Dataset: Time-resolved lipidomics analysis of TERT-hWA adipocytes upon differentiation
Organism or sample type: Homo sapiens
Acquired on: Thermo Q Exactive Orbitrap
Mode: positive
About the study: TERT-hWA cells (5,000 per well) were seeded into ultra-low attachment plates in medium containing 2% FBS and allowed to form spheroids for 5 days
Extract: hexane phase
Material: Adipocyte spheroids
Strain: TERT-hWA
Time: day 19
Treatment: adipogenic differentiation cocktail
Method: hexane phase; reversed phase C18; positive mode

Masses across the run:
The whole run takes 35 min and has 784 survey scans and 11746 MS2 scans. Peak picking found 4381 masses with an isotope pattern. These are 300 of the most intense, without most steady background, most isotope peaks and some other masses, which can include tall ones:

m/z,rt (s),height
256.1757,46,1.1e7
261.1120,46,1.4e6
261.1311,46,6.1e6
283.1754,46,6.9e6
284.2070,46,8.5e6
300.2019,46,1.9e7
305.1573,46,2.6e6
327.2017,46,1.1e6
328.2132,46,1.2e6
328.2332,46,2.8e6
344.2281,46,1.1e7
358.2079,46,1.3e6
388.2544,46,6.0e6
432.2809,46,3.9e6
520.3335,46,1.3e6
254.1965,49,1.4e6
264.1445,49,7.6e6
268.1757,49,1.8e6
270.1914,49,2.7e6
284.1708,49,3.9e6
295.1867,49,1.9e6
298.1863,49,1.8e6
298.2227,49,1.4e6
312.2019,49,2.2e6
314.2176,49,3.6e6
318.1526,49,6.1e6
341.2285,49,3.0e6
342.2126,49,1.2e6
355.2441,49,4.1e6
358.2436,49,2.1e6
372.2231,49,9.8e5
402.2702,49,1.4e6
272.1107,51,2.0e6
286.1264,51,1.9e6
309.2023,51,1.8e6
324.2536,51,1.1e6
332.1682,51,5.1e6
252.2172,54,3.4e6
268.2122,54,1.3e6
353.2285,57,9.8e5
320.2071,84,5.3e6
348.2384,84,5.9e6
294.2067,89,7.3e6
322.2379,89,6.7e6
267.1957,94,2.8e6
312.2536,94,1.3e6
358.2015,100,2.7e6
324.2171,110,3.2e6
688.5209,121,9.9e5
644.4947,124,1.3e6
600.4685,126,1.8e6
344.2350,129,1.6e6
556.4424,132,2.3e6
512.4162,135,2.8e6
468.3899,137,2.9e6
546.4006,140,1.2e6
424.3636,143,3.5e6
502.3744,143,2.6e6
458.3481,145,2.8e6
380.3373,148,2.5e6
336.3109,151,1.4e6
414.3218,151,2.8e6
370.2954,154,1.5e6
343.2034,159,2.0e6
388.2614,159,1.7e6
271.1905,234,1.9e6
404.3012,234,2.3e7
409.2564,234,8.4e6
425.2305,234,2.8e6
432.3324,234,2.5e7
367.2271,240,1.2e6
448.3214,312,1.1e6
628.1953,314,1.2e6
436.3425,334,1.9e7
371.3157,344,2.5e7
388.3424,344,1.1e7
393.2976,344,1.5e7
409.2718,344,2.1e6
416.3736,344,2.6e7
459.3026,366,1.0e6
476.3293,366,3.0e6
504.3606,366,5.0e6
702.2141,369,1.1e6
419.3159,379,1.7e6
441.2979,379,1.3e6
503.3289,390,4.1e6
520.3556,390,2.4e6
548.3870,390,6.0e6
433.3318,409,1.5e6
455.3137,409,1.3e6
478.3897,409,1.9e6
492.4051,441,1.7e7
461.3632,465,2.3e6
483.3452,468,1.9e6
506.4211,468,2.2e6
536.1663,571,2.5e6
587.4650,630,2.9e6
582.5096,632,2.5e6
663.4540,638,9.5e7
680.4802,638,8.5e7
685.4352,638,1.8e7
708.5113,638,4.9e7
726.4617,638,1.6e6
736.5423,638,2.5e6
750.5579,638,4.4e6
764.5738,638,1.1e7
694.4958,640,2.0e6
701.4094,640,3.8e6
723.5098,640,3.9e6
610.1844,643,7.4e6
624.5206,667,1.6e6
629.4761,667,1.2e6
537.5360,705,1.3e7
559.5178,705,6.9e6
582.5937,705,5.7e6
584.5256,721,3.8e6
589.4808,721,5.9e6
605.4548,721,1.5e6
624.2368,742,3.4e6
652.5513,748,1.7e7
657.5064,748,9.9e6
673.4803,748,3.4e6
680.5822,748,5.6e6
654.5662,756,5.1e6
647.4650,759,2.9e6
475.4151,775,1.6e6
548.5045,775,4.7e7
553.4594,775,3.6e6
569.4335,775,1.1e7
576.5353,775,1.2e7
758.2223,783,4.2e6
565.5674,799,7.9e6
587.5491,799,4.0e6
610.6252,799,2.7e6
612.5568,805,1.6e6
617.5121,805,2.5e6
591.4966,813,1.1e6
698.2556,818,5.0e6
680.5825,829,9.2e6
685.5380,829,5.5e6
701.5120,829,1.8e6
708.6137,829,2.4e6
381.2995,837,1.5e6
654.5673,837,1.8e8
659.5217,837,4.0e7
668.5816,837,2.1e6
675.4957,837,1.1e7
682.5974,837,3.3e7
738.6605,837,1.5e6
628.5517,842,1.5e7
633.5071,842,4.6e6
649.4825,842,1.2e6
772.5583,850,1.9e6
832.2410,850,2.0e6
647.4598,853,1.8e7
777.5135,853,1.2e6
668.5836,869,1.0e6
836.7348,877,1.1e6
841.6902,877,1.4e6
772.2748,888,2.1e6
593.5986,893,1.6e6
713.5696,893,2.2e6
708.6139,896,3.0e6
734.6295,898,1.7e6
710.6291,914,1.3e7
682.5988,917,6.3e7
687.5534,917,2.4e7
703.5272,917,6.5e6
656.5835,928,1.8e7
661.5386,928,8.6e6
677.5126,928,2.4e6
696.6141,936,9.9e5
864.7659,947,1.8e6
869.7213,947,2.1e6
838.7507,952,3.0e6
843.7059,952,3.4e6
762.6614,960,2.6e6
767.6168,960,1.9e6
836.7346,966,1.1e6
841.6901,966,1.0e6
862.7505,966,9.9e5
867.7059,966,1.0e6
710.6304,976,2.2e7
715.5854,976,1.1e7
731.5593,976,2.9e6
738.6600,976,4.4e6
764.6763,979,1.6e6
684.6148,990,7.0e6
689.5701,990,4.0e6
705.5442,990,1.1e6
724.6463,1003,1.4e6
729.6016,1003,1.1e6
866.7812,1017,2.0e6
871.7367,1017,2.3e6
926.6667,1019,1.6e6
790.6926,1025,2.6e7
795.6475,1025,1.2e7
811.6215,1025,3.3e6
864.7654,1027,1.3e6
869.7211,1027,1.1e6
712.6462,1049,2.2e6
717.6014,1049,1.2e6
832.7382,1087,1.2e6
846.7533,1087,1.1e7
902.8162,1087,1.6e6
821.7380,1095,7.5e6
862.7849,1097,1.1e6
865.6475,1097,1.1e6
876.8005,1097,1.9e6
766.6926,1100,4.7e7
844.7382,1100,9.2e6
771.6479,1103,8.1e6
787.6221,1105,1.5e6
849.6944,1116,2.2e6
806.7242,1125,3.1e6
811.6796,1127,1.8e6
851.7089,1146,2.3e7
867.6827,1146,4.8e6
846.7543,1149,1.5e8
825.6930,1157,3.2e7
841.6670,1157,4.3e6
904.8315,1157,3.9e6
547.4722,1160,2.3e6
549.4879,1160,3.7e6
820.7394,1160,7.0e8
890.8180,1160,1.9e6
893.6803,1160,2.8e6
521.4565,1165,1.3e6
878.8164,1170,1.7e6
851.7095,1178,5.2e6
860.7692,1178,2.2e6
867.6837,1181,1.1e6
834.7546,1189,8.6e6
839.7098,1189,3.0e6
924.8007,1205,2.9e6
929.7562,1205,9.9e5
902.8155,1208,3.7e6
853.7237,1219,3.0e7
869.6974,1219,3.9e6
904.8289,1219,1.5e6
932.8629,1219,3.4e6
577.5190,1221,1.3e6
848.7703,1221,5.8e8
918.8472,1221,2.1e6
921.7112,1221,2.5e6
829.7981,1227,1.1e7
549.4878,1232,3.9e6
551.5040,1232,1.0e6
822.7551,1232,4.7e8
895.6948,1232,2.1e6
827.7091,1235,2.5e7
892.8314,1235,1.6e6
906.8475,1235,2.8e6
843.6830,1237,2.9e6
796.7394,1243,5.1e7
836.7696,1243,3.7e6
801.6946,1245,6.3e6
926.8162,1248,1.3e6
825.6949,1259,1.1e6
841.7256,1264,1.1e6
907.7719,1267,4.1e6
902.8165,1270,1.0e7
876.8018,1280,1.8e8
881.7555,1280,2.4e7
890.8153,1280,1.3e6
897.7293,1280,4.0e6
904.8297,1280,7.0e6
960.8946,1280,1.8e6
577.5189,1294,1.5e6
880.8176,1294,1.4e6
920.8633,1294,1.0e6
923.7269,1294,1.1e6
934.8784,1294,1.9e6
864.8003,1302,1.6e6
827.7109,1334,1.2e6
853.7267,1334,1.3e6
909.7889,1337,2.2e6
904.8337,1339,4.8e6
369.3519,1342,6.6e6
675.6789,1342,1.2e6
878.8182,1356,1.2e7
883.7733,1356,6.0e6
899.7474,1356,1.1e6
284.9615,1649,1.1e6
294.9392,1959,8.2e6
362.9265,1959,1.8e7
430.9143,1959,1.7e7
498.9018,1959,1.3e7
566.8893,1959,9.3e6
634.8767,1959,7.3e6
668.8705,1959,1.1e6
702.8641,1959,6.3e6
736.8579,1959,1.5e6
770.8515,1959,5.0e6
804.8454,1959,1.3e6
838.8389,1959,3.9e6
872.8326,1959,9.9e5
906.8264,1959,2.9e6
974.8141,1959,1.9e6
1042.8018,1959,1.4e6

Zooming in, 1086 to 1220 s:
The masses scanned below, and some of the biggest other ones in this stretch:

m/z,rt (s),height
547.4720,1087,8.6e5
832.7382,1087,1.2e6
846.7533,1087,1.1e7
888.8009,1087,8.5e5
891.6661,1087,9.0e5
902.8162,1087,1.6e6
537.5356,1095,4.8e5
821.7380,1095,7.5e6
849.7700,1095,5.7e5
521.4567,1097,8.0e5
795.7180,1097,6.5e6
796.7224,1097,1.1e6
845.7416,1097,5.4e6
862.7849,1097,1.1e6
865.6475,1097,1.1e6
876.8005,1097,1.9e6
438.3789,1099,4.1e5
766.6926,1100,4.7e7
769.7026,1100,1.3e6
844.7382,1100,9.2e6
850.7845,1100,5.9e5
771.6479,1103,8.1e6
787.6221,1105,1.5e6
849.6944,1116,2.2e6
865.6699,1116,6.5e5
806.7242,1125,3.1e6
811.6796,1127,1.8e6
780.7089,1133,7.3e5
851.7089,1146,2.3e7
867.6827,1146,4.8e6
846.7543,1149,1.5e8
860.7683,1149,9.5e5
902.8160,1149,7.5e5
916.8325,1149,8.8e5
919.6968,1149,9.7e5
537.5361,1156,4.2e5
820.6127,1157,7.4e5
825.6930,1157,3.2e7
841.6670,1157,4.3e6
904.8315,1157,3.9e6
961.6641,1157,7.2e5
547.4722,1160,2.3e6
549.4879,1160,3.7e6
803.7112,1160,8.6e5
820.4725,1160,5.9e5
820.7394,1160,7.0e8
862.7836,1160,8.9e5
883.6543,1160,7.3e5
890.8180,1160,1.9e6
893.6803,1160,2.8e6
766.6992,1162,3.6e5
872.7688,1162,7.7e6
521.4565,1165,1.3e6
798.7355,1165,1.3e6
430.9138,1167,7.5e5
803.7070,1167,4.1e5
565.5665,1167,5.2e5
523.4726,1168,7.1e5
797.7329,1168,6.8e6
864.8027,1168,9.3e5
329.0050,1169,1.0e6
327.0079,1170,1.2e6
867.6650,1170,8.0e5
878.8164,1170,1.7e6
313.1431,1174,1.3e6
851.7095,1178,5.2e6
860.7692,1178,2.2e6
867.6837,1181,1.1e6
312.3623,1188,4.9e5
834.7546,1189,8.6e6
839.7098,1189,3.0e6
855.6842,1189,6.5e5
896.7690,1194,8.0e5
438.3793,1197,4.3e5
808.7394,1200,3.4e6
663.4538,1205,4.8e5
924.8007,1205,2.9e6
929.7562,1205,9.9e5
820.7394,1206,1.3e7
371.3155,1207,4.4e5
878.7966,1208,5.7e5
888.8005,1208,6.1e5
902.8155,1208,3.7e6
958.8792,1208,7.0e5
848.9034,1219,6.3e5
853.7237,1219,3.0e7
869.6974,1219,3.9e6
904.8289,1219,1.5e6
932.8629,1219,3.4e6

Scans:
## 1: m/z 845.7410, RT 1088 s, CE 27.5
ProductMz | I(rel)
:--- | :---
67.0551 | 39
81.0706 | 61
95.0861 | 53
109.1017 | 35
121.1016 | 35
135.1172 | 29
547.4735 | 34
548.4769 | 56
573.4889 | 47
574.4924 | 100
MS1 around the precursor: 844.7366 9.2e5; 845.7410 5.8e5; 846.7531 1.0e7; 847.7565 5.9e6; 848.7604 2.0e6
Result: Ion formula C53H98NO6+; adduct and structure open. (p = 0.98) Likely class: Glycerolipids. What was isolated is the M+1 isotope of that ion.

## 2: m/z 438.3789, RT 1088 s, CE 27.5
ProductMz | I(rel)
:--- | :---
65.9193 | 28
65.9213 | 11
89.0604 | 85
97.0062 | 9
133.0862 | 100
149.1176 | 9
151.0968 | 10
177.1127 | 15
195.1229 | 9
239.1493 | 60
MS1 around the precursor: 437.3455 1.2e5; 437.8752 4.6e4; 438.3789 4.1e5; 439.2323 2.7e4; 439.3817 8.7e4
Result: Peaks explained: 239.1493 C10H23O6+, 195.1229 C8H19O5+, 151.0968 C6H15O4+, 149.1176 C7H17O3+. C23H52NO6+; most likely C23H48O6 as [M+NH4]+. No structure assigned. (p = 0.86). Likely class: Organooxygen compounds.
Ranked candidates for C23H48O6 [M+NH4]+:
  2-[2-[2-[2-(2-tridecoxyethoxy)ethoxy]ethoxy]ethoxy]ethanol, CCCCCCCCCCCCCOCCOCCOCCOCCOCCO, p=0.13
  CCCCCCCCCCCC(C)OCCOCCOCCOCCOCCO (in silico), p=0.08
  CCCCCCCC(CCCCC)OCCOCCOCCOCCOCCO, p=0.03
  something else, p=0.76

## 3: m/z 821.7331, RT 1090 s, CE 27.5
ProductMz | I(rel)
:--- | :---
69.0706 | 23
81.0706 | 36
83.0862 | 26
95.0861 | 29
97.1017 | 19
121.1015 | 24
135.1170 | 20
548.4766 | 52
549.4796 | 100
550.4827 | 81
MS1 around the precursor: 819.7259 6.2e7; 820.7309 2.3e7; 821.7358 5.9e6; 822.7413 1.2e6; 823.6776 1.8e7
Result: Ion formula C50H97N2O6+; adduct and structure open. This ion alone may not settle the call. (p = 0.91)

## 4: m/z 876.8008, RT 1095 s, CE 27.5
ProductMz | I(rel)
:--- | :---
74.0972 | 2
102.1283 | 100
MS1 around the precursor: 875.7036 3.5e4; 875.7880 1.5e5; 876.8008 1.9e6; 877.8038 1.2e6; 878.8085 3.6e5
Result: Ion formula C55H106NO6+; adduct and structure open. (p = 0.94) Likely class: Glycerolipids. A better scan would help confirm this.

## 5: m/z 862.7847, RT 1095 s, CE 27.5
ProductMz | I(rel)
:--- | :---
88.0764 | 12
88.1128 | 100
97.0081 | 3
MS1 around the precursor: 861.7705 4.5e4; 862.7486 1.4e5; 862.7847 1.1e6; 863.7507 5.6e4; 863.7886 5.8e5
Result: Ion formula probably C54H104NO6+. A better scan would help confirm this. (p = 0.81)

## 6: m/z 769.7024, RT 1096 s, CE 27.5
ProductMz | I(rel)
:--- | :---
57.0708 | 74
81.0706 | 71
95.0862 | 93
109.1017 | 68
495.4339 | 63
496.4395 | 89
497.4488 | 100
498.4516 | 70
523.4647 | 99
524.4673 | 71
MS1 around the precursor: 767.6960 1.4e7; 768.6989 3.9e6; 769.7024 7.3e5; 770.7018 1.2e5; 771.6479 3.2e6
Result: Low-mass fragments fit 109.1017 C8H13+, 95.0862 C7H11+, 81.0706 C6H9+.

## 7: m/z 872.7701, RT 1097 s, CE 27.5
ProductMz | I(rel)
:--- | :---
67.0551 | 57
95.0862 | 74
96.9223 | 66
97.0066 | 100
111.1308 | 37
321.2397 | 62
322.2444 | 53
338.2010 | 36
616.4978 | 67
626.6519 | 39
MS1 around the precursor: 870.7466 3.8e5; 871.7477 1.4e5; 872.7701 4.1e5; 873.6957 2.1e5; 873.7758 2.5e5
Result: Peaks explained: 616.4978 C38H66NO5+, 95.0862 C7H11+. Ion formula probably C55H102NO6+.

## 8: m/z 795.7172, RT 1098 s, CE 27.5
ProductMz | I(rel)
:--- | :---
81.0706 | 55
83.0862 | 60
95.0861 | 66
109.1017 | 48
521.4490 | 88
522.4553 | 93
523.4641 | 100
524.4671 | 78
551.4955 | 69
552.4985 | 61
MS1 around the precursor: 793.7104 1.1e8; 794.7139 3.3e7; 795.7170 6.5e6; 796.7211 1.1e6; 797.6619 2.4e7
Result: Ion formula probably C48H95N2O6+. This ion alone may not settle the call. (p = 0.87)

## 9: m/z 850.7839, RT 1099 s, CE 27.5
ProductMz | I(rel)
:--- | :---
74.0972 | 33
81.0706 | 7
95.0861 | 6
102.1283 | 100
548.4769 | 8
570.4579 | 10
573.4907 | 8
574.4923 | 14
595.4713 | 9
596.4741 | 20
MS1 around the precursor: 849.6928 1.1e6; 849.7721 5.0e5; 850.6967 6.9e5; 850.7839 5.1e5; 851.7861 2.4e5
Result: Low-mass fragments fit 102.1283 C6H16N+, 95.0861 C7H11+, 81.0706 C6H9+, 74.0972 C4H12N+. The spectrum may be mixed.

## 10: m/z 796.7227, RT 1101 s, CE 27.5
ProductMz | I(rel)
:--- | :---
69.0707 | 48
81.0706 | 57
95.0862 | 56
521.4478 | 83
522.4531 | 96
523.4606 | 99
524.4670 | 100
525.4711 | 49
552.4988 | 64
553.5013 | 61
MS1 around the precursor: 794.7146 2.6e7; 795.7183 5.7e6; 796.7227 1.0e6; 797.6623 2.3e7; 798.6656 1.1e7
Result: Low-mass fragments fit 95.0862 C7H11+, 81.0706 C6H9+, 69.0707 C5H9+.

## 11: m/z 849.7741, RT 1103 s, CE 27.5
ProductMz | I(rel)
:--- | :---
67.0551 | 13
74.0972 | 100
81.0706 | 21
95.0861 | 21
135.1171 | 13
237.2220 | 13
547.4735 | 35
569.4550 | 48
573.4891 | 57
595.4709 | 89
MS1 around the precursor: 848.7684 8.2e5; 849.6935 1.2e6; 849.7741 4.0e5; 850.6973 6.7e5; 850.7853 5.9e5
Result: Low-mass fragments fit 135.1171 C10H15+, 95.0861 C7H11+, 81.0706 C6H9+, 74.0972 C4H12N+, 67.0551 C5H7+. The spectrum may be mixed.

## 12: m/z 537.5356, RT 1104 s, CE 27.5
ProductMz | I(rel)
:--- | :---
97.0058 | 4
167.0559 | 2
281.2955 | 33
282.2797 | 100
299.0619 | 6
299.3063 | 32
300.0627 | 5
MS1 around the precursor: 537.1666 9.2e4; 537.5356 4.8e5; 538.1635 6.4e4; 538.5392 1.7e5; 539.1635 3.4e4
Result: Assigned ions: 282.2797 C18H36NO+, 281.2955 C18H37N2+. [M+H]+ of C34H68N2O2; probably N-[2-(hexadecanoylamino)ethyl]hexadecanamide, CCCCCCCCCCCCCCCC(=O)NCCNC(=O)CCCCCCCCCCCCCCC or a near isomer. (p = 0.73) Likely class: Fatty Acyls.

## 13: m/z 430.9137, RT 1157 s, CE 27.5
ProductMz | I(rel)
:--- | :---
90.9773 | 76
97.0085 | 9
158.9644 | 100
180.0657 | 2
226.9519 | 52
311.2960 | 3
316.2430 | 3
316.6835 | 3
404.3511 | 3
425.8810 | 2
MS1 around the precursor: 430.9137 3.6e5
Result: Likely salt cluster ion. (p = 0.84)

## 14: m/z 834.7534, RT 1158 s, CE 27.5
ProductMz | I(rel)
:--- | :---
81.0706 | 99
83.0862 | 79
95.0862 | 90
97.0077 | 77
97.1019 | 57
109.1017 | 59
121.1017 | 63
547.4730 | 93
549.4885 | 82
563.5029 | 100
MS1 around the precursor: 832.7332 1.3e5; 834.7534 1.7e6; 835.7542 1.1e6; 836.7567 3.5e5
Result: Assigned product ions: 547.4730 C35H63O4+, 95.0862 C7H11+, 81.0706 C6H9+. Ion formula probably C52H100NO6+. (p = 0.81) Likely class: Glycerolipids.

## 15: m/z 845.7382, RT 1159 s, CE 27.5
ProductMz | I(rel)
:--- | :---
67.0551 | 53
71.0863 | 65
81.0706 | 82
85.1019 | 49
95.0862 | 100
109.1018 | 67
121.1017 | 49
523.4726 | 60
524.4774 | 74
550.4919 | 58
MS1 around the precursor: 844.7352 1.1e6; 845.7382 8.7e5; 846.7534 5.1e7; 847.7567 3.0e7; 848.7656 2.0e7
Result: Low-mass fragments fit 109.1018 C8H13+, 95.0862 C7H11+, 81.0706 C6H9+, 71.0863 C5H11+, 67.0551 C5H7+.

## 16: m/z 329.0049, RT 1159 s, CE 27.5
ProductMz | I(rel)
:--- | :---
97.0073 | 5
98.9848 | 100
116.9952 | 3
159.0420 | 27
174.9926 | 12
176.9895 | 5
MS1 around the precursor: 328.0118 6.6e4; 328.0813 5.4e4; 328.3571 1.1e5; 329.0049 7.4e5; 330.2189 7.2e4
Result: Ion formula probably C9H19Cl3O4P+. What was isolated is the M+2 isotope of that ion.

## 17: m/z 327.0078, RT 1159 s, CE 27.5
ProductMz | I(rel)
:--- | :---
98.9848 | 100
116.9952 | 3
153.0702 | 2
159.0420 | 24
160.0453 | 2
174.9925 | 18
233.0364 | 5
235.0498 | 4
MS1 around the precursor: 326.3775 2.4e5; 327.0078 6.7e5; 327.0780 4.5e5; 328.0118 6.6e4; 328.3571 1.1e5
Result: Ion formula probably C9H19Cl3O4P+.

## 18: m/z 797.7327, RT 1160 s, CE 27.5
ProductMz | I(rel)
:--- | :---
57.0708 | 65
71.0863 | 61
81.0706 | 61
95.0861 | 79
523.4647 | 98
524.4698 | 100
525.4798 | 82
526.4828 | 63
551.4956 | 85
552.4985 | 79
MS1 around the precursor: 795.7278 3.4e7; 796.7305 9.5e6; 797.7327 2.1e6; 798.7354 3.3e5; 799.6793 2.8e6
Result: Ion formula probably C48H97N2O6+. This ion alone may not settle the call.

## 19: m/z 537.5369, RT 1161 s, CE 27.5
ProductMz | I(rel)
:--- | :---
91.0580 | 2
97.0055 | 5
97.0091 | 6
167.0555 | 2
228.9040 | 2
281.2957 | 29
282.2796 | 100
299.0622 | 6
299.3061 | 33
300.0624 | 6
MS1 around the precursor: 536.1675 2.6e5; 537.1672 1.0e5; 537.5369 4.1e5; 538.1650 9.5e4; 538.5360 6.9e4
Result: Peaks explained: 299.3061 C18H39N2O+, 282.2796 C18H36NO+. [M+H]+ of C34H68N2O2; probably N-[2-(hexadecanoylamino)ethyl]hexadecanamide, CCCCCCCCCCCCCCCC(=O)NCCNC(=O)CCCCCCCCCCCCCCC or a near isomer. (p = 0.72) Likely class: Fatty Acyls.

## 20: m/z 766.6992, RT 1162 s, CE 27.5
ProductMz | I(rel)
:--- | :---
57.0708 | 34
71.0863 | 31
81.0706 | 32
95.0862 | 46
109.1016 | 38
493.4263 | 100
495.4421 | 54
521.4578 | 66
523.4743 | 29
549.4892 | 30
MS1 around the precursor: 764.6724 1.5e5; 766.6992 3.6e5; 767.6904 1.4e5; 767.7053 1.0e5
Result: Low-mass fragments fit 109.1016 C8H13+, 95.0862 C7H11+, 81.0706 C6H9+, 71.0863 C5H11+.

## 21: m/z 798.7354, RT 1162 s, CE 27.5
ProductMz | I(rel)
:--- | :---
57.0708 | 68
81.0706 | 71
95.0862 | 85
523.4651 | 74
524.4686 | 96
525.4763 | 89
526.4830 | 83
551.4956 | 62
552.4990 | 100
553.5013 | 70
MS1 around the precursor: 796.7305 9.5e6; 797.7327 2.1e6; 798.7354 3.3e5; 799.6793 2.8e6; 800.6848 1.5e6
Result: Low-mass fragments fit 95.0862 C7H11+, 81.0706 C6H9+.

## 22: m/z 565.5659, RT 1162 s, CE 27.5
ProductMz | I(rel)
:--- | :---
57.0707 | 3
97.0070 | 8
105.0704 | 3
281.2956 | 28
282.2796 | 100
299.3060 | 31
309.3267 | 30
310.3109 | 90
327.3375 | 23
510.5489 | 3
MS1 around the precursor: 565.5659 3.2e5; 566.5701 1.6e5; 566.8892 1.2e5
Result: [M+H]+ of C36H72N2O2; probably N-[2-(hexadecanoylamino)ethyl]octadecanamide, CCCCCCCCCCCCCCCCCC(=O)NCCNC(=O)CCCCCCCCCCCCCCC or a near isomer. (p = 0.73) Likely class: Fatty Acyls.

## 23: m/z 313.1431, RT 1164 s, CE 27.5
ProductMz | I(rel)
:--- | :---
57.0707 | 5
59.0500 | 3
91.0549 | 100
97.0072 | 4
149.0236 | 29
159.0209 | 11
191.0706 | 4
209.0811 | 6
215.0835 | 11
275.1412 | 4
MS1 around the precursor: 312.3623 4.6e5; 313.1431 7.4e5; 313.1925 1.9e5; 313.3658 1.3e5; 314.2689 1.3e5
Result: Assigned ions: 209.0811 C11H13O4+, 149.0236 C8H5O3+, 91.0549 C7H7+, 57.0707 C4H9+. [M+H]+ of C19H20O4; probably Benzyl butyl phthalate, CCCCOC(=O)c1ccccc1C(=O)OCc1ccccc1 or a near isomer. (p = 0.83) Likely class: Benzene and substituted derivatives.

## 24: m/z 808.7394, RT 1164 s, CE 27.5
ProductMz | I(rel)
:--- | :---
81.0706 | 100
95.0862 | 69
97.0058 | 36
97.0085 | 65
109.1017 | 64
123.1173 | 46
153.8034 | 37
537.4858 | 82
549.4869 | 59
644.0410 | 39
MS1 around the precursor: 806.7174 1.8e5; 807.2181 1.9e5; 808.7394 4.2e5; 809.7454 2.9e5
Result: Fragments: 95.0862 C7H11+, 81.0706 C6H9+. Ion formula probably C50H98NO6+.

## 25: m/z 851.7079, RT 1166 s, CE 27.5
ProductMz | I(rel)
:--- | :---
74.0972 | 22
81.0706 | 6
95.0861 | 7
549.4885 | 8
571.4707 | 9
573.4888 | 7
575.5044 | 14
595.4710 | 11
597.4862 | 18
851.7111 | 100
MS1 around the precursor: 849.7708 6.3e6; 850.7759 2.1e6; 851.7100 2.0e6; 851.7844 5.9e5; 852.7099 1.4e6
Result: Fragment formulas: 597.4862 C37H66NaO4+, 595.4710 C37H64NaO4+, 571.4707 C35H64NaO4+, 95.0861 C7H11+. Ion formula probably C53H96NaO6+. (p = 0.88) Likely class: Glycerolipids.

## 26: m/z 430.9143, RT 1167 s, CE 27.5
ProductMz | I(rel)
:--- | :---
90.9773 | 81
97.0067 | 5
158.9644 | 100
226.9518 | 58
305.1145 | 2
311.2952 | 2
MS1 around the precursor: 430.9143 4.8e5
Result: Likely salt cluster ion. (p = 0.84)

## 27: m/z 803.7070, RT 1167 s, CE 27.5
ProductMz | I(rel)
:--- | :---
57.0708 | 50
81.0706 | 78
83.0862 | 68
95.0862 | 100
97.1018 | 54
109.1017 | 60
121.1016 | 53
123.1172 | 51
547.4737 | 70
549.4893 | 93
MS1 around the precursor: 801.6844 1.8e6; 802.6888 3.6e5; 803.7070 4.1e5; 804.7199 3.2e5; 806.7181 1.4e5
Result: Low-mass fragments fit 109.1017 C8H13+, 97.1018 C7H13+, 95.0862 C7H11+, 83.0862 C6H11+, 81.0706 C6H9+.

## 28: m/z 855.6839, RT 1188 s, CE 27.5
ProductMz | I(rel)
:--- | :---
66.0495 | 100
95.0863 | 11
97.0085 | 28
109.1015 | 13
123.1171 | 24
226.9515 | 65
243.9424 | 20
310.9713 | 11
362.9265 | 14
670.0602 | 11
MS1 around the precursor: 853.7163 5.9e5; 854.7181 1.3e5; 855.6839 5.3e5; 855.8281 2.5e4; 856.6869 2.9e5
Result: This mass peaks at the same time as that of scan 14, and together they fit one molecule, C52H96O6, as [M+NH4]+ there and [M+K]+ here. So this ion is probably C52H96KO6+.

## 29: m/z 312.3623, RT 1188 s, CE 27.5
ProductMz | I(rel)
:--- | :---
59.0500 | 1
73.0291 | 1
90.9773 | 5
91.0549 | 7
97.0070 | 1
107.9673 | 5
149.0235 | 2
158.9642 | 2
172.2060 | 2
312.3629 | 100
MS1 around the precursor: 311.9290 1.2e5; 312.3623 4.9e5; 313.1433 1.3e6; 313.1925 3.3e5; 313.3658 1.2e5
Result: Ion formula probably C21H46N+. This spectrum alone may not be enough to confirm it.

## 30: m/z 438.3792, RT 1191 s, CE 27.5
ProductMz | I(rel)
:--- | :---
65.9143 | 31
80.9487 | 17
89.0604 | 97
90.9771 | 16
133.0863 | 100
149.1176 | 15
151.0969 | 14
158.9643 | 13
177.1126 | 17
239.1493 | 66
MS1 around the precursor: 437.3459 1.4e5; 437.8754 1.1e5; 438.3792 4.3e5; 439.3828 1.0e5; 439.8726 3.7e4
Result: Assigned product ions: 239.1493 C10H23O6+, 149.1176 C7H17O3+. C23H52NO6+; most likely C23H48O6 as [M+NH4]+. No structure assigned. (p = 0.85). Likely class: Organooxygen compounds.
Ranked candidates for C23H48O6 [M+NH4]+:
  2-[2-[2-[2-(2-tridecoxyethoxy)ethoxy]ethoxy]ethoxy]ethanol, CCCCCCCCCCCCCOCCOCCOCCOCCOCCO, p=0.13
  CCCCCCCCCCCC(C)OCCOCCOCCOCCOCCO (in silico), p=0.08
  CCCCCCCC(CCCCC)OCCOCCOCCOCCOCCO, p=0.03
  something else, p=0.76

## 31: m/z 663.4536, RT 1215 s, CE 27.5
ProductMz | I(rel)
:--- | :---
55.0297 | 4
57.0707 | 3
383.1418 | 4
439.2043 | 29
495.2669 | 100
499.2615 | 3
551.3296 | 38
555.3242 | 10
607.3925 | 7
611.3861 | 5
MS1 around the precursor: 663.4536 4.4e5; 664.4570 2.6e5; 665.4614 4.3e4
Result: The precursor loses C4H8 (butene) to 607.3925. Tris(2,4-di-tert-butylphenyl)phosphate, C42H63O4P, [M+H]+, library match (level 2). SMILES CC(C)(C)c1ccc(OP(=O)(Oc2ccc(C(C)(C)C)cc2C(C)(C)C)Oc2ccc(C(C)(C)C)cc2C(C)(C)C)c(C(C)(C)C)c1. Compound class: Organic acids and derivatives / Organic phosphoric acids and derivatives.

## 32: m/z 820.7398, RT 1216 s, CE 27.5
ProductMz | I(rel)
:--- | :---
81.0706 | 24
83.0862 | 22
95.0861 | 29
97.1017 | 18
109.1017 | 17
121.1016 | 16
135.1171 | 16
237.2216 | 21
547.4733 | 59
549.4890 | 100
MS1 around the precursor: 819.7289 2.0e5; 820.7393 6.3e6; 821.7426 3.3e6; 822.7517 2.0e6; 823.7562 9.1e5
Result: Fragment formulas: 549.4890 C35H65O4+, 547.4733 C35H63O4+, 95.0861 C7H11+. [M+NH4]+ of TG 48:2, C51H94O6 (rule-based lipid annotation).

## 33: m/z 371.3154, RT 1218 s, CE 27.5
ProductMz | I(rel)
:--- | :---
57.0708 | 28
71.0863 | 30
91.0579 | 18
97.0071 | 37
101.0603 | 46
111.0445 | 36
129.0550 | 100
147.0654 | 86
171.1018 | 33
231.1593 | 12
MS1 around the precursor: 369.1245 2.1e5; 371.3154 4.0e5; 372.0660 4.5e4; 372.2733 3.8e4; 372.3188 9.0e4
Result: Fragments: 147.0654 C6H11O4+, 129.0550 C6H9O3+, 101.0603 C5H9O2+. [M+H]+ of C22H42O4. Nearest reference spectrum Di(2-ethylhexyl) adipate, CCCCC(CC)COC(=O)CCCCC(=O)OCC(CC)CCCC; the fit is partial, so an isomer is as likely. Belongs to Fatty Acyls.

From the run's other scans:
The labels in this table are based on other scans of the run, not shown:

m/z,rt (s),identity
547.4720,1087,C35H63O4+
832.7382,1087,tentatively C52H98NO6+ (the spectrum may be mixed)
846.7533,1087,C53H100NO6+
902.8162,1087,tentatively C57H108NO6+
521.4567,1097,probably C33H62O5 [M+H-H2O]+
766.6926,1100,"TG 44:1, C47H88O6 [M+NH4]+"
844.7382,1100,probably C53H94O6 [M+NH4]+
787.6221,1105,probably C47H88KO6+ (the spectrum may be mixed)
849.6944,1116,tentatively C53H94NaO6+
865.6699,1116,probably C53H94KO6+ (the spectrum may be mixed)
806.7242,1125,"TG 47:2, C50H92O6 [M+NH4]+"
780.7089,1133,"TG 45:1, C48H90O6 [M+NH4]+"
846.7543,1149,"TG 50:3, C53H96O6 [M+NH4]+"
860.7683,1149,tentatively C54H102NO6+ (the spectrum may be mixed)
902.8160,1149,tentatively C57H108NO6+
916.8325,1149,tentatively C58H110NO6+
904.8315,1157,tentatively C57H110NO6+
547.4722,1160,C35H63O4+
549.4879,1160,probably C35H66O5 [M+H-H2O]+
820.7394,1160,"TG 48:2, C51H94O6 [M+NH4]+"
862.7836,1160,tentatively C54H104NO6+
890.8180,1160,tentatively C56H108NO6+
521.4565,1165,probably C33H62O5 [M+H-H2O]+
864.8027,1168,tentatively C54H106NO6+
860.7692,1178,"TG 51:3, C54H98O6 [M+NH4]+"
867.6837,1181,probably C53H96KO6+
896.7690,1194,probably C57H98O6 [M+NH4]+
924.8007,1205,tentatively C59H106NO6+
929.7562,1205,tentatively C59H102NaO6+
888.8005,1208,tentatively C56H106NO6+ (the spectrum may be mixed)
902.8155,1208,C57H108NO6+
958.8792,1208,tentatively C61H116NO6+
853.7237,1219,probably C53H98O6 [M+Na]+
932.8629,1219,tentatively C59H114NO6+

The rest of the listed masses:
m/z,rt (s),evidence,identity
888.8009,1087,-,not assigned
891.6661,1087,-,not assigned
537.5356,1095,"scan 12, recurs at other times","likely N-[2-(hexadecanoylamino)ethyl]hexadecanamide or an isomer, C34H68N2O2 [M+H]+, usually a lab contaminant (perhaps background, or a peak's tail)"
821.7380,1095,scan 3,probably C50H97N2O6+
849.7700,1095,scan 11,not assigned
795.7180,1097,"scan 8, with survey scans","probably an isotope peak of 792.7079, and not the ion that its scan alone suggests"
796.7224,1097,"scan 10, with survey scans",probably an isotope peak of 792.7079
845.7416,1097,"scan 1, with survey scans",probably an isotope peak of 844.7382
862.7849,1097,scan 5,tentatively C54H104NO6+
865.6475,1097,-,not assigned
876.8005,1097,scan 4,probably C55H106NO6+
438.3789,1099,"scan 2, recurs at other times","probably C23H48O6 [M+NH4]+ (perhaps background, or a peak's tail)"
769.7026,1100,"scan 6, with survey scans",probably an isotope peak of 766.6926
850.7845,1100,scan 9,not assigned
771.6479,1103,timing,probably [M+Na]+ of the molecule that gives 766.6926 (TG 44:1)
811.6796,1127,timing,probably [M+Na]+ of the molecule that gives 806.7242 (TG 47:2)
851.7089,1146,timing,probably [M+Na]+ of the molecule that gives 846.7543 (TG 50:3)
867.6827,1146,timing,probably [M+K]+ of the molecule that gives 846.7543 (TG 50:3)
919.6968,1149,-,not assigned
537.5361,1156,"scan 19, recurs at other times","likely N-[2-(hexadecanoylamino)ethyl]hexadecanamide or an isomer, C34H68N2O2 [M+H]+, usually a lab contaminant (perhaps background, or a peak's tail)"
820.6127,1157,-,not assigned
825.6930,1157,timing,probably [M+Na]+ of the molecule that gives 820.7394 (TG 48:2)
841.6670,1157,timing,probably [M+K]+ of the molecule that gives 820.7394 (TG 48:2)
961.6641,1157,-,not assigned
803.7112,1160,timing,probably [M+H]+ of the molecule that gives 820.7394 (TG 48:2)
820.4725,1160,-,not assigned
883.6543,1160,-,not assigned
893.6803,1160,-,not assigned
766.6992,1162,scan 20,not assigned
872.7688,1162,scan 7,tentatively C55H102NO6+
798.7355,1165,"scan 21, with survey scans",probably an isotope peak of 794.7241
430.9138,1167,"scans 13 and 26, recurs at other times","probably a salt cluster ion (perhaps background, or a peak's tail)"
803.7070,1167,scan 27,not assigned
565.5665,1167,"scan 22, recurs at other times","likely N-[2-(hexadecanoylamino)ethyl]octadecanamide or an isomer, C36H72N2O2 [M+H]+, usually a lab contaminant (perhaps background, or a peak's tail)"
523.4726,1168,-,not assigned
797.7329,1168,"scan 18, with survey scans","probably an isotope peak of 794.7241, and not the ion that its scan alone suggests"
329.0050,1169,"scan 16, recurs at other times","perhaps an isotope peak of C9H19Cl3O4P+ (perhaps background, or a peak's tail)"
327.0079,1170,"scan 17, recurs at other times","tentatively C9H19Cl3O4P+ (perhaps background, or a peak's tail)"
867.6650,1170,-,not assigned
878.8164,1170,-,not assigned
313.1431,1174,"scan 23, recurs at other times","likely Benzyl butyl phthalate or an isomer, C19H20O4 [M+H]+, usually a lab contaminant (perhaps background, or a peak's tail)"
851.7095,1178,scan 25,tentatively C53H96NaO6+
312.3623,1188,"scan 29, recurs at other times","tentatively C21H46N+ (perhaps background, or a peak's tail)"
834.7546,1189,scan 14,"tentatively C52H100NO6+, which with 839.7098 and 855.6842 fits [M+NH4]+ of C52H96O6"
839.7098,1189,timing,probably [M+Na]+ of the molecule that gives 834.7546 (tentatively C52H96O6)
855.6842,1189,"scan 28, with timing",probably [M+K]+ of the molecule that gives 834.7546 (tentatively C52H96O6)
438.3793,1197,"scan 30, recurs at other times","probably C23H48O6 [M+NH4]+ (perhaps background, or a peak's tail)"
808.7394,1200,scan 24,tentatively C50H98NO6+
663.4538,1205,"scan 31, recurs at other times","putatively Tris(2,4-di-tert-butylphenyl)phosphate, C42H63O4P [M+H]+, usually a lab contaminant (perhaps background, or a peak's tail)"
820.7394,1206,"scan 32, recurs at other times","TG 48:2, C51H94O6 [M+NH4]+ (perhaps background, or a peak's tail)"
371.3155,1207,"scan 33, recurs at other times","tentatively Di(2-ethylhexyl) adipate or an isomer, C22H42O4 [M+H]+, usually a lab contaminant (perhaps background, or a peak's tail)"
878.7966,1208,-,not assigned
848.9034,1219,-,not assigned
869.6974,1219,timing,probably [M+K]+ of the molecule that gives 853.7237 (C53H98O6)
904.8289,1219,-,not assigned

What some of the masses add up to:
- At 1100 s, 2 masses probably come from one molecule, TG 44:1 (C47H88O6): 766.6926 [M+NH4]+ and 771.6479 [M+Na]+.
- At 1125 s, 2 masses probably come from one molecule, TG 47:2 (C50H92O6): 806.7242 [M+NH4]+ and 811.6796 [M+Na]+.
- At 1149 s, 3 masses probably come from one molecule, TG 50:3 (C53H96O6): 846.7543 [M+NH4]+, 851.7089 [M+Na]+ and 867.6827 [M+K]+.
- At 1160 s, 4 masses probably come from one molecule, TG 48:2 (C51H94O6): 820.7394 [M+NH4]+, 803.7112 [M+H]+, 825.6930 [M+Na]+ and 841.6670 [M+K]+.
- At 1189 s, 3 masses probably come from one molecule, C52H96O6: 834.7546 [M+NH4]+, 839.7098 [M+Na]+ and 855.6842 [M+K]+.
- At 1219 s, 2 masses probably come from one molecule, C53H98O6: 853.7237 [M+Na]+ and 869.6974 [M+K]+.